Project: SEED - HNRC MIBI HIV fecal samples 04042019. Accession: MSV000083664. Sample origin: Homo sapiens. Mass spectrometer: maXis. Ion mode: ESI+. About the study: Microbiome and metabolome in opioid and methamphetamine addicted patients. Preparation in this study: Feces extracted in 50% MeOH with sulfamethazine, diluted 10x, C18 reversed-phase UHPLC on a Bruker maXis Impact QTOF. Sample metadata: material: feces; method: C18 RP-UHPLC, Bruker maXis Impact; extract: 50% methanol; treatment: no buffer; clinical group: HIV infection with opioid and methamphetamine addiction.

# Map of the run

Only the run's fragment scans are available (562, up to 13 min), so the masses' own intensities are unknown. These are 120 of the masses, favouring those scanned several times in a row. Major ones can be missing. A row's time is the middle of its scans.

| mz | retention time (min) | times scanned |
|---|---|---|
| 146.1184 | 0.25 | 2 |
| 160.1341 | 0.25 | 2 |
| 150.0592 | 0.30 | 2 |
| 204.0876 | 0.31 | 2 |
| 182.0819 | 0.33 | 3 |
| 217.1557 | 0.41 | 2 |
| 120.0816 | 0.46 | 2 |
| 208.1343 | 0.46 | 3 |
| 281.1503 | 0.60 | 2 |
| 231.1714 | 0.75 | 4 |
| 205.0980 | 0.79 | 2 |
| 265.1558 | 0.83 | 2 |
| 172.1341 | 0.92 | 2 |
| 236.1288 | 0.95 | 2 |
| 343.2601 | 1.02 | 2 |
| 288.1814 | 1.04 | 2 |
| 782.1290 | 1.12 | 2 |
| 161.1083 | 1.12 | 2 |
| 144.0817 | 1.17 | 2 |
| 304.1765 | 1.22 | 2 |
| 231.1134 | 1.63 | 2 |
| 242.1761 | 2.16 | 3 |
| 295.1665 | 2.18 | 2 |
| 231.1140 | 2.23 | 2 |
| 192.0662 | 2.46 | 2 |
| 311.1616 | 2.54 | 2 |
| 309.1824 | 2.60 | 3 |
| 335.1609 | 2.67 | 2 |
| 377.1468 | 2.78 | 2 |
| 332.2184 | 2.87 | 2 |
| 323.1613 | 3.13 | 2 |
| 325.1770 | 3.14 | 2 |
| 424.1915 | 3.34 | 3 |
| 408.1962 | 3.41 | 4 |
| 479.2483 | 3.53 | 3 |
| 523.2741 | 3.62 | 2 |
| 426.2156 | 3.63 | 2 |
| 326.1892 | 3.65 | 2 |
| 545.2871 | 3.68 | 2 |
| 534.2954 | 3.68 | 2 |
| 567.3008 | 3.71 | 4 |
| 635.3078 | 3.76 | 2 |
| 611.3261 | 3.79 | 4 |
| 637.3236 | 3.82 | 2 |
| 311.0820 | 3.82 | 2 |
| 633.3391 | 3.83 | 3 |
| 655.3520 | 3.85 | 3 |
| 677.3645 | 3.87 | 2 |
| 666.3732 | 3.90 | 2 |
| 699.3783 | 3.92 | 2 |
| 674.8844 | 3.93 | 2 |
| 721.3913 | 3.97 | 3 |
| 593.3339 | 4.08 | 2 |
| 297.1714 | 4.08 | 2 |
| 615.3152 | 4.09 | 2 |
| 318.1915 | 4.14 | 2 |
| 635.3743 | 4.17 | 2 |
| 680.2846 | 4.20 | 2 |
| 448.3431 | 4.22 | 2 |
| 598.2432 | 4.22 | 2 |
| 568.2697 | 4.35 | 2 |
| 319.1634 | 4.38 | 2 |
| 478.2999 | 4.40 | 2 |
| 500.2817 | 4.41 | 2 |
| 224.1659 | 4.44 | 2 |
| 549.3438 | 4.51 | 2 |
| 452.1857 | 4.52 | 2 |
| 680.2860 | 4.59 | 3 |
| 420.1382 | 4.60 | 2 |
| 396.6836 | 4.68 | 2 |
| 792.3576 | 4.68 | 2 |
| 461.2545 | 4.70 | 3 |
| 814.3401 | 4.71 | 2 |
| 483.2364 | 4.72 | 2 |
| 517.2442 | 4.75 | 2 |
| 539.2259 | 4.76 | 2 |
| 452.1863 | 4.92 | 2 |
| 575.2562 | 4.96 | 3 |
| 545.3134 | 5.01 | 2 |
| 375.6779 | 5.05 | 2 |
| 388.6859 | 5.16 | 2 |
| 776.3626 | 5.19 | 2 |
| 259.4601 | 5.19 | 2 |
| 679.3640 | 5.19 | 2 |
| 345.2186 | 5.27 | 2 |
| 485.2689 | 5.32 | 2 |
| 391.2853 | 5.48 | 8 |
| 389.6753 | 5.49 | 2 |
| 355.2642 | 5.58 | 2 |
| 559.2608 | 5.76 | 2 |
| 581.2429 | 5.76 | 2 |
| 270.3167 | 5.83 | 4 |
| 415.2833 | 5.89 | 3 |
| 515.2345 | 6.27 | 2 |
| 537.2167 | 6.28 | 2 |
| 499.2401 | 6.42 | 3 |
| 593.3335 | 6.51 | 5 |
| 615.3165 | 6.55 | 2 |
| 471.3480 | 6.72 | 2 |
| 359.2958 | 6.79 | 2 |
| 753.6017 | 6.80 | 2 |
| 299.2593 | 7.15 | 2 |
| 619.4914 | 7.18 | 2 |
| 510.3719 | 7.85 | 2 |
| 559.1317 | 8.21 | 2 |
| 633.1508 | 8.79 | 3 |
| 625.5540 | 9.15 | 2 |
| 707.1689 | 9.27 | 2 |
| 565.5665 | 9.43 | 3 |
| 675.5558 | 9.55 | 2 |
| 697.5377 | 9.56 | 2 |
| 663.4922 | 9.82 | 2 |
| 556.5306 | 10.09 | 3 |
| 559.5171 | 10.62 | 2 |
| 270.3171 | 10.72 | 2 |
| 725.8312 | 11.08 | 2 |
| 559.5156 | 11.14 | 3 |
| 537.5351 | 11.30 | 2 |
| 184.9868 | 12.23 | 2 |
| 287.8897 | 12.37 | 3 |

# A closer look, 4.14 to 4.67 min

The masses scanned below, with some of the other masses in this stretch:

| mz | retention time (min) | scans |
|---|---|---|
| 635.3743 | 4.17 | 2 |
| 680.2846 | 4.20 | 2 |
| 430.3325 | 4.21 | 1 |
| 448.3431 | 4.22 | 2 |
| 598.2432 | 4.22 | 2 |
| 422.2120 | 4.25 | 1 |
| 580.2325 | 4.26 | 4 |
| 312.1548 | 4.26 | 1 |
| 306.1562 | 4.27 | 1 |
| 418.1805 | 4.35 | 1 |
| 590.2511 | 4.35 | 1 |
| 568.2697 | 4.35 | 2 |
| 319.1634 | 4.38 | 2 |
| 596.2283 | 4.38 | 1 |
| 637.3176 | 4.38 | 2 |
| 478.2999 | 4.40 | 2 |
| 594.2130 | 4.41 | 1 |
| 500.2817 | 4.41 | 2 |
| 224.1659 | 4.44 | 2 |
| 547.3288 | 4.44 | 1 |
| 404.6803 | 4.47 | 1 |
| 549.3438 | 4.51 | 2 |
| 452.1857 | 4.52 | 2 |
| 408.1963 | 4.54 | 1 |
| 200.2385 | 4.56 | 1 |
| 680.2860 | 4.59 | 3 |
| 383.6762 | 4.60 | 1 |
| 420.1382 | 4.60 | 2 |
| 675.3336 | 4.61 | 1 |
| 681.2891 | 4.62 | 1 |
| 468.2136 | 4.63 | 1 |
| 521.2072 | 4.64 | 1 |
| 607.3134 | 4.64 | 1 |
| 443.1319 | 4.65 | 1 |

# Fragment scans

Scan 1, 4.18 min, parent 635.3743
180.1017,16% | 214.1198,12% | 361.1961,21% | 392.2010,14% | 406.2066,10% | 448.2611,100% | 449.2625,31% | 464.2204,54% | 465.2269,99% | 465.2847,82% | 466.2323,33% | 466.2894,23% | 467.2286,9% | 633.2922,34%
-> Ion formula probably C35H51N6O3S+. Estimated probability 0.61.
Annotated peaks: 214.1198 C9H16N3O3+; 361.1961 C20H29N2O2S+; 406.2066 C23H28N5S+; 448.2611 C27H34N3O3+
Chance of each structure for C35H50N6O3S [M+H]+: CC(C)c1nc(CN(C)C(=O)NC(CCN2CCOCC2)C(=O)NC(CCC(N)Cc2ccccc2)Cc2ccccc2)cs1: 0.34; other: 0.66

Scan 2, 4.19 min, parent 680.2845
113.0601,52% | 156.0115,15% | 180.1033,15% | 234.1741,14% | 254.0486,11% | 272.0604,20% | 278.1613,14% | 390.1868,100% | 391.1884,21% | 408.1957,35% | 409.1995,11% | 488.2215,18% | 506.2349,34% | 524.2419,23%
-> Unknown.

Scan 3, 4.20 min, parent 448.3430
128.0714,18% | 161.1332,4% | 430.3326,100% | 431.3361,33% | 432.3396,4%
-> The ion is C27H46NO4+. Estimated probability 1.00. Likely class: Steroids and steroid derivatives.
Annotated peaks: 128.0714 C6H10NO2+; 161.1332 C12H17+; 430.3326 C27H44NO3+ (loss of H2O)

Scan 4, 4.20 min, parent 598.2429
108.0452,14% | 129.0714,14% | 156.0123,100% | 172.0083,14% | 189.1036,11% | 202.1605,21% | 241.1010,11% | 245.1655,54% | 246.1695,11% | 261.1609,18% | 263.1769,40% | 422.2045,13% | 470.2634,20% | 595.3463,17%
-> By mass alone: 129.0714 C10H9+, 108.0452 C6H6NO+.

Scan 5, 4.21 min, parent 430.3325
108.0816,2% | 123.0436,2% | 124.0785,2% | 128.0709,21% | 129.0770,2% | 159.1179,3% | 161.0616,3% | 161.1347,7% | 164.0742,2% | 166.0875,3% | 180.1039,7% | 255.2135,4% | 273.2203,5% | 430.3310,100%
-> The ion is C27H44NO3+. Estimated probability 0.93.
Annotated peaks: 108.0816 C7H10N+; 128.0709 C6H10NO2+; 159.1179 C12H15+; 161.0616 C10H9O2+; 166.0875 C9H12NO2+; 180.1039 C10H14NO2+; 255.2135 C19H27+; 430.3310 C27H44NO3+ (precursor)

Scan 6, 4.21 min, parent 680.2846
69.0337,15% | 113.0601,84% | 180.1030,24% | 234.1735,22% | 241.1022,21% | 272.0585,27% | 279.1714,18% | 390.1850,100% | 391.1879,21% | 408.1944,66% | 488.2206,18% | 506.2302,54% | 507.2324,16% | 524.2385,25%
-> Unassigned.

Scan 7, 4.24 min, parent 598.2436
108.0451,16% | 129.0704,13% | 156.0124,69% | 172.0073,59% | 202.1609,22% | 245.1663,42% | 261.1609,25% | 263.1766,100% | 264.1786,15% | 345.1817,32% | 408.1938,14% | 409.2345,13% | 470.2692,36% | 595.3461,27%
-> By mass alone: 129.0704 C10H9+.

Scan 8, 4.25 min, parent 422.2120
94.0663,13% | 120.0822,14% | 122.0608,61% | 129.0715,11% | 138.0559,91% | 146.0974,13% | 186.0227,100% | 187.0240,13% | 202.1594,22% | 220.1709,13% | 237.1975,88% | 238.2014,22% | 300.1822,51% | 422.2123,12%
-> Ion formula probably C21H32N3O4S+. Estimated probability 0.56. Likely class: Benzene and substituted derivatives.
Annotated peaks: 94.0663 C6H8N+; 120.0822 C8H10N+; 122.0608 C7H8NO+; 129.0715 C10H9+; 138.0559 C7H8NO2+; 146.0974 C10H12N+; 186.0227 C7H8NO3S+; 202.1594 C14H20N+; 220.1709 C14H22NO+; 237.1975 C14H25N2O+; 422.2123 C21H32N3O4S+ (precursor)
Chance of each structure: CNc1cc(S(=O)(=O)N(CCC(N)Cc2ccccc2O)CC(C)C)ccc1O as [M+H]+: 0.16; N-[5-(diethylsulfamoyl)-2-methoxyphenyl]-2-phenylbutanamide, CCC(C(=O)Nc1cc(S(=O)(=O)N(CC)CC)ccc1OC)c1ccccc1 as [M+NH4]+: 0.08; CNc1cc(S(=O)(=O)N(CC(C)C)CC(O)C(N)Cc2ccccc2)ccc1O as [M+H]+: 0.08; other: 0.68

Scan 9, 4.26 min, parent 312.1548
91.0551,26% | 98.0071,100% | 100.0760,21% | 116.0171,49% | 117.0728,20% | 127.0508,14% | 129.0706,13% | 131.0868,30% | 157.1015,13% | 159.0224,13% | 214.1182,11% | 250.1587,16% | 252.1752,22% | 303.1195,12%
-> By mass alone: 157.1015 C12H13+, 131.0868 C10H11+, 129.0706 C10H9+, 127.0508 C5H7N2O2+, 91.0551 C7H7+. Often a marker: 91.0551 (benzyl or tropylium); isomers are possible.

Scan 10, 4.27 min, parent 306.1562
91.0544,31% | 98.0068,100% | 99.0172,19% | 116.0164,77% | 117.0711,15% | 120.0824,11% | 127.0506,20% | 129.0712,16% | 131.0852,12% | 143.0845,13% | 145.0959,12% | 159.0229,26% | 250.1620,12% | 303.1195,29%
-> By mass alone: 127.0506 C5H7N2O2+, 91.0544 C7H7+. Often a marker: 91.0544 (benzyl or tropylium); isomers are possible. Candidate ion formulas, none certain: C14H28NO2S2+, score 0.17.

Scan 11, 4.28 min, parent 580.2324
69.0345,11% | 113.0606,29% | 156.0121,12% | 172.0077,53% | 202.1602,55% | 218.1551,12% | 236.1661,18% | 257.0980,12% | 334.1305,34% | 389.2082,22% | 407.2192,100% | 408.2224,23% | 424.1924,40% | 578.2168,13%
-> Ion formula probably C27H38N3O9S+. Estimated probability 0.58.
Annotated peaks: 69.0345 C4H5O+; 113.0606 C6H9O2+; 156.0121 C6H6NO2S+; 172.0077 C6H6NO3S+; 202.1602 C14H20N+; 218.1551 C14H20NO+; 236.1661 C14H22NO2+; 424.1924 C20H30N3O5S+

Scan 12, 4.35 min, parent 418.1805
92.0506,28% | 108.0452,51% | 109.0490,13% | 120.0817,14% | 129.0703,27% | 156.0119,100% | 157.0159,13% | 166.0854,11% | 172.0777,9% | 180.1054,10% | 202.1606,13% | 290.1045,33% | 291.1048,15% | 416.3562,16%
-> Tentatively CC(C)CN(CC1OC(=O)NC1Cc1ccccc1)S(=O)(=O)c1ccc(N)cc1 (C21H27N3O4S, [M+H]+). Estimated probability 0.54.
Annotated peaks: 92.0506 C6H6N+; 108.0452 C6H6NO+; 120.0817 C8H10N+; 129.0703 C10H9+; 156.0119 C6H6NO2S+; 180.1054 C7H18NO2S+; 202.1606 C14H20N+
Chance of each structure for C21H27N3O4S [M+H]+: CC(C)CN(CC1OC(=O)NC1Cc1ccccc1)S(=O)(=O)c1ccc(N)cc1: 0.54; CC(C)CN(CC(O)C(Cc1ccccc1)N=C=O)S(=O)(=O)c1ccc(N)cc1: 0.07; other: 0.39

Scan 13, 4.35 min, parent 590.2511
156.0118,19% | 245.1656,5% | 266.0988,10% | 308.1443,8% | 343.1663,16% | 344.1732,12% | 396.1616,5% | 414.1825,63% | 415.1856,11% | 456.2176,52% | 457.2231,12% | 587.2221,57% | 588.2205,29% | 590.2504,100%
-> Ion formula probably C27H41N3NaO8S+. Estimated probability 0.66. Likely class: Benzene and substituted derivatives. This ion alone may not settle the call.
Annotated peaks: 156.0118 C6H6NO2S+; 245.1656 C15H21N2O+; 590.2504 C27H41N3NaO8S+ (precursor)

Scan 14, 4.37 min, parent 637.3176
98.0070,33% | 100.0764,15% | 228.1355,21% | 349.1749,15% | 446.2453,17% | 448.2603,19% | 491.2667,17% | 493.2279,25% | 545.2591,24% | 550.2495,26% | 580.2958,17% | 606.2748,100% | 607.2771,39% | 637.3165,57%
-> [M+H]+ of C33H44N6O5S, probably CNC(=O)NC(CCN1CCOCC1)C(=O)NC(CCC(Cc1ccccc1)NC(=O)OCc1cncs1)Cc1ccccc1. Estimated probability 0.79. Likely class: Carboxylic acids and derivatives.
Annotated peaks: 98.0070 C4H4NS+; 100.0764 C5H10NO+ methylene-morpholinium; 228.1355 C10H18N3O3+; 349.1749 C22H25N2S+; 550.2495 C29H36N5O4S+ (loss of C4H9NO); 580.2958 C31H42N5O4S+ (loss of C2H3NO); 606.2748 C32H40N5O5S+ (loss of CH5N); 637.3165 C33H45N6O5S+ (precursor)
Chance of each structure for C33H44N6O5S [M+H]+: CNC(=O)NC(CCN1CCOCC1)C(=O)NC(CCC(Cc1ccccc1)NC(=O)OCc1cncs1)Cc1ccccc1: 0.79; other: 0.21

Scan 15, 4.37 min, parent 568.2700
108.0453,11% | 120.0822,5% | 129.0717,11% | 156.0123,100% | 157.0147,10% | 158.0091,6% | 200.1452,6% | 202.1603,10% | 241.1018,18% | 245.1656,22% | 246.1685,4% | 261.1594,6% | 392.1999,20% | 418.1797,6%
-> Ion formula probably C27H42N3O8S+. Estimated probability 0.70.
Annotated peaks: 108.0453 C6H6NO+; 120.0822 C8H10N+; 156.0123 C6H6NO2S+; 158.0091 C5H4NO5+; 200.1452 C14H18N+; 202.1603 C14H20N+; 245.1656 C15H21N2O+

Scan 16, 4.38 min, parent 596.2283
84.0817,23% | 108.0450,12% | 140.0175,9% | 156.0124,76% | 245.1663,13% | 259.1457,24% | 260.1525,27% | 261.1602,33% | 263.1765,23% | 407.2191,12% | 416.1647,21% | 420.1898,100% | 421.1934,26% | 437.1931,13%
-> Mass differences fit C6H12O6 to 416.1647. By mass alone: 84.0817 C5H10N+. Often a marker: 84.0817 (lysine or pipecolate immonium); isomers are possible.

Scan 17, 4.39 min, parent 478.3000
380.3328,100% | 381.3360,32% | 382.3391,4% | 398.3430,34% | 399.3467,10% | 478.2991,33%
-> Ion formula probably C27H44NO4S+. Estimated probability 0.63. Likely class: Steroids and steroid derivatives.
Annotated peaks: 380.3328 C27H42N+ (loss of H2O4S); 398.3430 C27H44NO+ (loss of SO3); 478.2991 C27H44NO4S+ (precursor)

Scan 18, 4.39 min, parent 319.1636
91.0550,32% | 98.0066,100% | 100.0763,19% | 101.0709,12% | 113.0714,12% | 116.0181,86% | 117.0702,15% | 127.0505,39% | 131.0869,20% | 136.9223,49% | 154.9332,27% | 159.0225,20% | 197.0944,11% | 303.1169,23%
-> Ion formula probably C12H23N4O6+. This spectrum alone may not be enough to confirm it. Much of the strong signal is not assigned to this ion.

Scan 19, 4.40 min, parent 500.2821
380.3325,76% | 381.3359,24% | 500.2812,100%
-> Ion formula probably C27H43NNaO4S+. Estimated probability 0.64.
Annotated peaks: 380.3325 C25H43NNa+; 500.2812 C27H43NNaO4S+ (precursor)
Chance of each structure for C27H43NO4S [M+Na]+: CC1CCC2C(C)C3C(CC4C5CC=C6CC(OS(=O)(=O)O)CCC6(C)C5CCC43C)N2C1 (in silico): 0.12; other: 0.88

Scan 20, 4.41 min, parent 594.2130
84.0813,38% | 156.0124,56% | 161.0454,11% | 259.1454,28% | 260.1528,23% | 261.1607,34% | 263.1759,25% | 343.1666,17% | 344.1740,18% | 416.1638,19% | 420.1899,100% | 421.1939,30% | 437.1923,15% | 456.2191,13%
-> By mass alone: 84.0813 C5H10N+. Often a marker: 84.0813 (lysine or pipecolate immonium); isomers are possible. Candidate ion formulas, none certain: C27H36N3O10S+, score 0.11.

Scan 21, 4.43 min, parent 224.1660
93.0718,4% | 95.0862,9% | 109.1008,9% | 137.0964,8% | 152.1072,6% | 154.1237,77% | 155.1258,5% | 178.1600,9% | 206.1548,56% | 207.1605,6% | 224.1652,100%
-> C13H22NO2+; most likely C13H21NO2 as [M+H]+. No structure assigned. Estimated probability 0.97. Likely class: Azaspirodecane derivatives.
Annotated peaks: 95.0862 C7H11+; 109.1008 C8H13+; 137.0964 C9H13O+ (loss of C4H9NO); 152.1072 C9H14NO+ (loss of C4H8O); 154.1237 C9H16NO+ (loss of C4H6O); 178.1600 C12H20N+ (loss of CH2O2); 206.1548 C13H20NO+ (loss of H2O); 224.1652 C13H22NO2+ (precursor)

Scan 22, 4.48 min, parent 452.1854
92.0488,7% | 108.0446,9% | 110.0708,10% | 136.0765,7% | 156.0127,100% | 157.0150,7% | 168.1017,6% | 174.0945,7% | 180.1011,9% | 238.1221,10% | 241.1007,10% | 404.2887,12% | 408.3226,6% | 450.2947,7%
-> C21H30N3O6S+; most likely C21H29N3O6S as [M+H]+. No structure assigned. Estimated probability 0.77. Likely class: Benzene and substituted derivatives. This scan alone may not settle the call.
Annotated peaks: 108.0446 C6H6NO+; 136.0765 C8H10NO+; 156.0127 C6H6NO2S+; 238.1221 C8H20N3O3S+; 241.1007 C11H17N2O2S+
Chance of each structure for C21H29N3O6S [M+H]+: CC(C)CN(CC(O)C(Cc1ccc(O)cc1)NC(=O)O)S(=O)(=O)c1ccc(N)cc1 (in silico): 0.11; other: 0.89

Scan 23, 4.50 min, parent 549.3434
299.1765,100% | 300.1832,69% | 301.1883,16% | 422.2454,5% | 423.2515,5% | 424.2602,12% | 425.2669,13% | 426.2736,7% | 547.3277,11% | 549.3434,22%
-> C32H45N4O4+; most likely C32H44N4O4 as [M+H]+. No structure assigned. This scan alone may not settle the call. Estimated probability 0.85.
Annotated peaks: 299.1765 C18H23N2O2+; 300.1832 C18H24N2O2+•; 422.2454 C25H32N3O3+; 424.2602 C25H34N3O3+; 425.2669 C25H35N3O3+•; 549.3434 C32H45N4O4+ (precursor)

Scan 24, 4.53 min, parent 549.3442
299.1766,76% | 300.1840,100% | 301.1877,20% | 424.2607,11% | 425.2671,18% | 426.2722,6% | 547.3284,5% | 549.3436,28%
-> C32H45N4O4+; most likely C32H44N4O4 as [M+H]+. No structure assigned. Estimated probability 0.85. Likely class: Tetrapyrroles and derivatives. This scan alone may not settle the call.
Annotated peaks: 299.1766 C18H23N2O2+; 300.1840 C18H24N2O2+•; 424.2607 C25H34N3O3+; 425.2671 C25H35N3O3+•; 549.3436 C32H45N4O4+ (precursor)

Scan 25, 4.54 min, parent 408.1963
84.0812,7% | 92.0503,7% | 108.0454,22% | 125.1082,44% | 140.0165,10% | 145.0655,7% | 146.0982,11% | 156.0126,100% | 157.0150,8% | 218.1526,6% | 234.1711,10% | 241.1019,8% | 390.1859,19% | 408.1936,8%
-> Tentatively CC(C)(O)CN(CC(O)C(N)Cc1ccccc1)S(=O)(=O)c1ccc(N)cc1 or a related isomer (C20H29N3O4S, [M+H]+). Estimated probability 0.52. Likely class: Benzene and substituted derivatives.
Annotated peaks: 84.0812 C5H10N+; 92.0503 C6H6N+; 108.0454 C6H6NO+; 125.1082 C7H13N2+; 140.0165 C6H6NOS+; 145.0655 C10H9O+; 146.0982 C10H12N+; 156.0126 C6H6NO2S+; 234.1711 C11H24NO4+; 390.1859 C20H28N3O3S+ (loss of H2O); 408.1936 C20H30N3O4S+ (precursor)
Chance of each structure for C20H29N3O4S [M+H]+: CC(C)(O)CN(CC(O)C(N)Cc1ccccc1)S(=O)(=O)c1ccc(N)cc1: 0.36; other: 0.64

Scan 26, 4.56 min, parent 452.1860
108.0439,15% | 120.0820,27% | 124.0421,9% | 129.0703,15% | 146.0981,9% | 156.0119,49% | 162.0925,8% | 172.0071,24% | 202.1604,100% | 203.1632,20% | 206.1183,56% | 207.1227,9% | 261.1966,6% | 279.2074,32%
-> Ion formula probably C21H30N3O6S+. This scan alone may not settle the call. Estimated probability 0.66.
Annotated peaks: 120.0820 C8H10N+; 129.0703 C10H9+; 146.0981 C10H12N+; 156.0119 C6H6NO2S+; 162.0925 C10H12NO+; 172.0071 C6H6NO3S+; 202.1604 C14H20N+; 206.1183 C12H16NO2+; 261.1966 C16H25N2O+; 279.2074 C16H27N2O2+

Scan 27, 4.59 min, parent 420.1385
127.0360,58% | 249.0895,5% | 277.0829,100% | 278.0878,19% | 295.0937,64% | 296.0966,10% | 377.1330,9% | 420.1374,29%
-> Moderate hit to Dolutegravir, CC1CCOC2Cn3cc(C(=O)NCc4ccc(F)cc4F)c(=O)c(O)c3C(=O)N12; C20H19F2N3O5 as [M+H]+. The formula is firmer than the structure.
Annotated peaks: 295.0937 C19H13F2O+; 377.1330 C19H19F2N2O4+ (loss of HNCO); 420.1374 C20H20F2N3O5+ (precursor)

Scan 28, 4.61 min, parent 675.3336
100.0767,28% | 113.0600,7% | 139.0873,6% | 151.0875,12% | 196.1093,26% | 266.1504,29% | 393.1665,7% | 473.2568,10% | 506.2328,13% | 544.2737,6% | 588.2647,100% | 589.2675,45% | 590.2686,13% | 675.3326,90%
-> Ion formula probably C36H47N6O5S+. Estimated probability 0.66.
Annotated peaks: 100.0767 C5H10NO+; 113.0600 C6H9O2+; 139.0873 C7H11N2O+; 151.0875 C8H11N2O+; 196.1093 C9H14N3O2+; 266.1504 C13H20N3O3+; 393.1665 C23H25N2O2S+; 588.2647 C32H38N5O4S+ (loss of C4H9NO); 675.3326 C36H47N6O5S+ (precursor)

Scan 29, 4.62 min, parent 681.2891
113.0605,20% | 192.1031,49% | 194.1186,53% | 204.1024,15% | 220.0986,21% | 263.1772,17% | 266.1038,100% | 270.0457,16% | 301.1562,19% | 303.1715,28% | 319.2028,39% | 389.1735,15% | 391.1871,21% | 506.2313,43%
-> By mass alone: 113.0605 C6H9O2+.

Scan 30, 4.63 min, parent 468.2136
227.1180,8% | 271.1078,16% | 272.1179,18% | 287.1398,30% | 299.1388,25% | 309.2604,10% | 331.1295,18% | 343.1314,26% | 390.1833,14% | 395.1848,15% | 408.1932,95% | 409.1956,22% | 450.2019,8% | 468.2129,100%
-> C25H30N3O6+; most likely C25H29N3O6 as [M+H]+. No structure assigned. Estimated probability 0.95. Likely class: Tetrapyrroles and derivatives.
Annotated peaks: 227.1180 C14H15N2O+; 271.1078 C15H15N2O3+; 272.1179 C15H16N2O3+•; 287.1398 C16H19N2O3+; 299.1388 C17H19N2O3+; 331.1295 C17H19N2O5+; 343.1314 C18H19N2O5+; 390.1833 C23H24N3O3+ (loss of C2H6O3); 395.1848 C22H25N3O4+•; 408.1932 C23H26N3O4+ (loss of C2H4O2); 450.2019 C25H28N3O5+ (loss of H2O); 468.2129 C25H30N3O6+ (precursor)
Chance of each structure for C25H29N3O6 [M+H]+: CCC1=C(C)C(=Cc2[nH]c(C=C3NC(=O)C(C)=C3CCC(=O)O)c(CCC(=O)O)c2C)NC1=O (in silico): 0.10; CCC1=C(C)C(=O)NC1=Cc1[nH]c(C=C2NC(=O)C(C)=C2CCC(=O)O)c(CCC(=O)O)c1C (in silico): 0.03; other: 0.87

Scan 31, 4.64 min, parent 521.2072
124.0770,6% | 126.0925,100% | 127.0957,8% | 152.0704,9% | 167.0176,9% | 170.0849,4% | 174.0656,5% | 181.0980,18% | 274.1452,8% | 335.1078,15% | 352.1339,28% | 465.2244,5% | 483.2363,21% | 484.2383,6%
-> [M+H]+ of C24H32N4O7S, probably CCC1=C(C)CN(C(=O)NCCc2ccc(S(=O)(=O)NC(=O)NC3CCC(C(=O)O)CC3)cc2)C1=O. Estimated probability 0.70.
Annotated peaks: 124.0770 C7H10NO+; 126.0925 C7H12NO+; 167.0176 C8H7O2S+; 181.0980 C9H13N2O2+; 274.1452 C16H20NO3+; 335.1078 C16H19N2O4S+; 352.1339 C16H22N3O4S+
Chance of each structure for C24H32N4O7S [M+H]+: CCC1=C(C)CN(C(=O)NCCc2ccc(S(=O)(=O)NC(=O)NC3CCC(C(=O)O)CC3)cc2)C1=O: 0.70; other: 0.30

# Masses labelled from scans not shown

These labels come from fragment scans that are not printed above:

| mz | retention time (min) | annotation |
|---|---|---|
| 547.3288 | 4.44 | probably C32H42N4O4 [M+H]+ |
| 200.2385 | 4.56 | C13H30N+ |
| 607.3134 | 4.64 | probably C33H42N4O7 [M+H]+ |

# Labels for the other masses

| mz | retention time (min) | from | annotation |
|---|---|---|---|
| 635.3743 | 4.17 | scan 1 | tentatively C35H51N6O3S+ |
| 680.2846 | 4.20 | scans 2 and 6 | unknown |
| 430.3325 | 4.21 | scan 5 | C27H44NO3+ |
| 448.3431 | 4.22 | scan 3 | C27H46NO4+ |
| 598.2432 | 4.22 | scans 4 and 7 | unknown |
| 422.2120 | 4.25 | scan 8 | tentatively C21H32N3O4S+ |
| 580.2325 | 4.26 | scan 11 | tentatively C27H38N3O9S+ |
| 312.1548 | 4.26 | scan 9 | unknown |
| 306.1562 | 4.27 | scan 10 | unknown |
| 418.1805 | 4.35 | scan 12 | tentatively CC(C)CN(CC1OC(=O)NC1Cc1ccccc1)S(=O)(=O)c1ccc(N)cc1, C21H27N3O4S [M+H]+ |
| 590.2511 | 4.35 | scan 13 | tentatively C27H41N3NaO8S+ |
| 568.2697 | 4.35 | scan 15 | tentatively C27H42N3O8S+ |
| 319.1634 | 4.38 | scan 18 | tentatively C12H23N4O6+ (the spectrum may be mixed) |
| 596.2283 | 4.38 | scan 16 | unknown |
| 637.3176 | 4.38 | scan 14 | likely CNC(=O)NC(CCN1CCOCC1)C(=O)NC(CCC(Cc1ccccc1)NC(=O)OCc1cncs1)Cc1ccccc1, C33H44N6O5S [M+H]+ |
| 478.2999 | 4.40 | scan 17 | tentatively C27H44NO4S+ |
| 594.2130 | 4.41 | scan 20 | unknown |
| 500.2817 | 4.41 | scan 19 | tentatively C27H43NNaO4S+ |
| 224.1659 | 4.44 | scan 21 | probably C13H21NO2 [M+H]+ |
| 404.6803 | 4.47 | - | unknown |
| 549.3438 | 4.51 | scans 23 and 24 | probably C32H44N4O4 [M+H]+ |
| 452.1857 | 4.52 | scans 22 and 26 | probably C21H29N3O6S [M+H]+ |
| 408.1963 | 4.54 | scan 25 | tentatively CC(C)(O)CN(CC(O)C(N)Cc1ccccc1)S(=O)(=O)c1ccc(N)cc1 or an isomer, C20H29N3O4S [M+H]+ |
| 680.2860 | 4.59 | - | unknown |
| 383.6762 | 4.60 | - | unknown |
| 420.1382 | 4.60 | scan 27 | tentatively Dolutegravir or an isomer, C20H19F2N3O5 [M+H]+ |
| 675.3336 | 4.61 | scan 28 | tentatively C36H47N6O5S+ |
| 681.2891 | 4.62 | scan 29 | unknown |
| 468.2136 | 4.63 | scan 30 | probably C25H29N3O6 [M+H]+ |
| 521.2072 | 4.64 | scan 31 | likely CCC1=C(C)CN(C(=O)NCCc2ccc(S(=O)(=O)NC(=O)NC3CCC(C(=O)O)CC3)cc2)C1=O, C24H32N4O7S [M+H]+ |
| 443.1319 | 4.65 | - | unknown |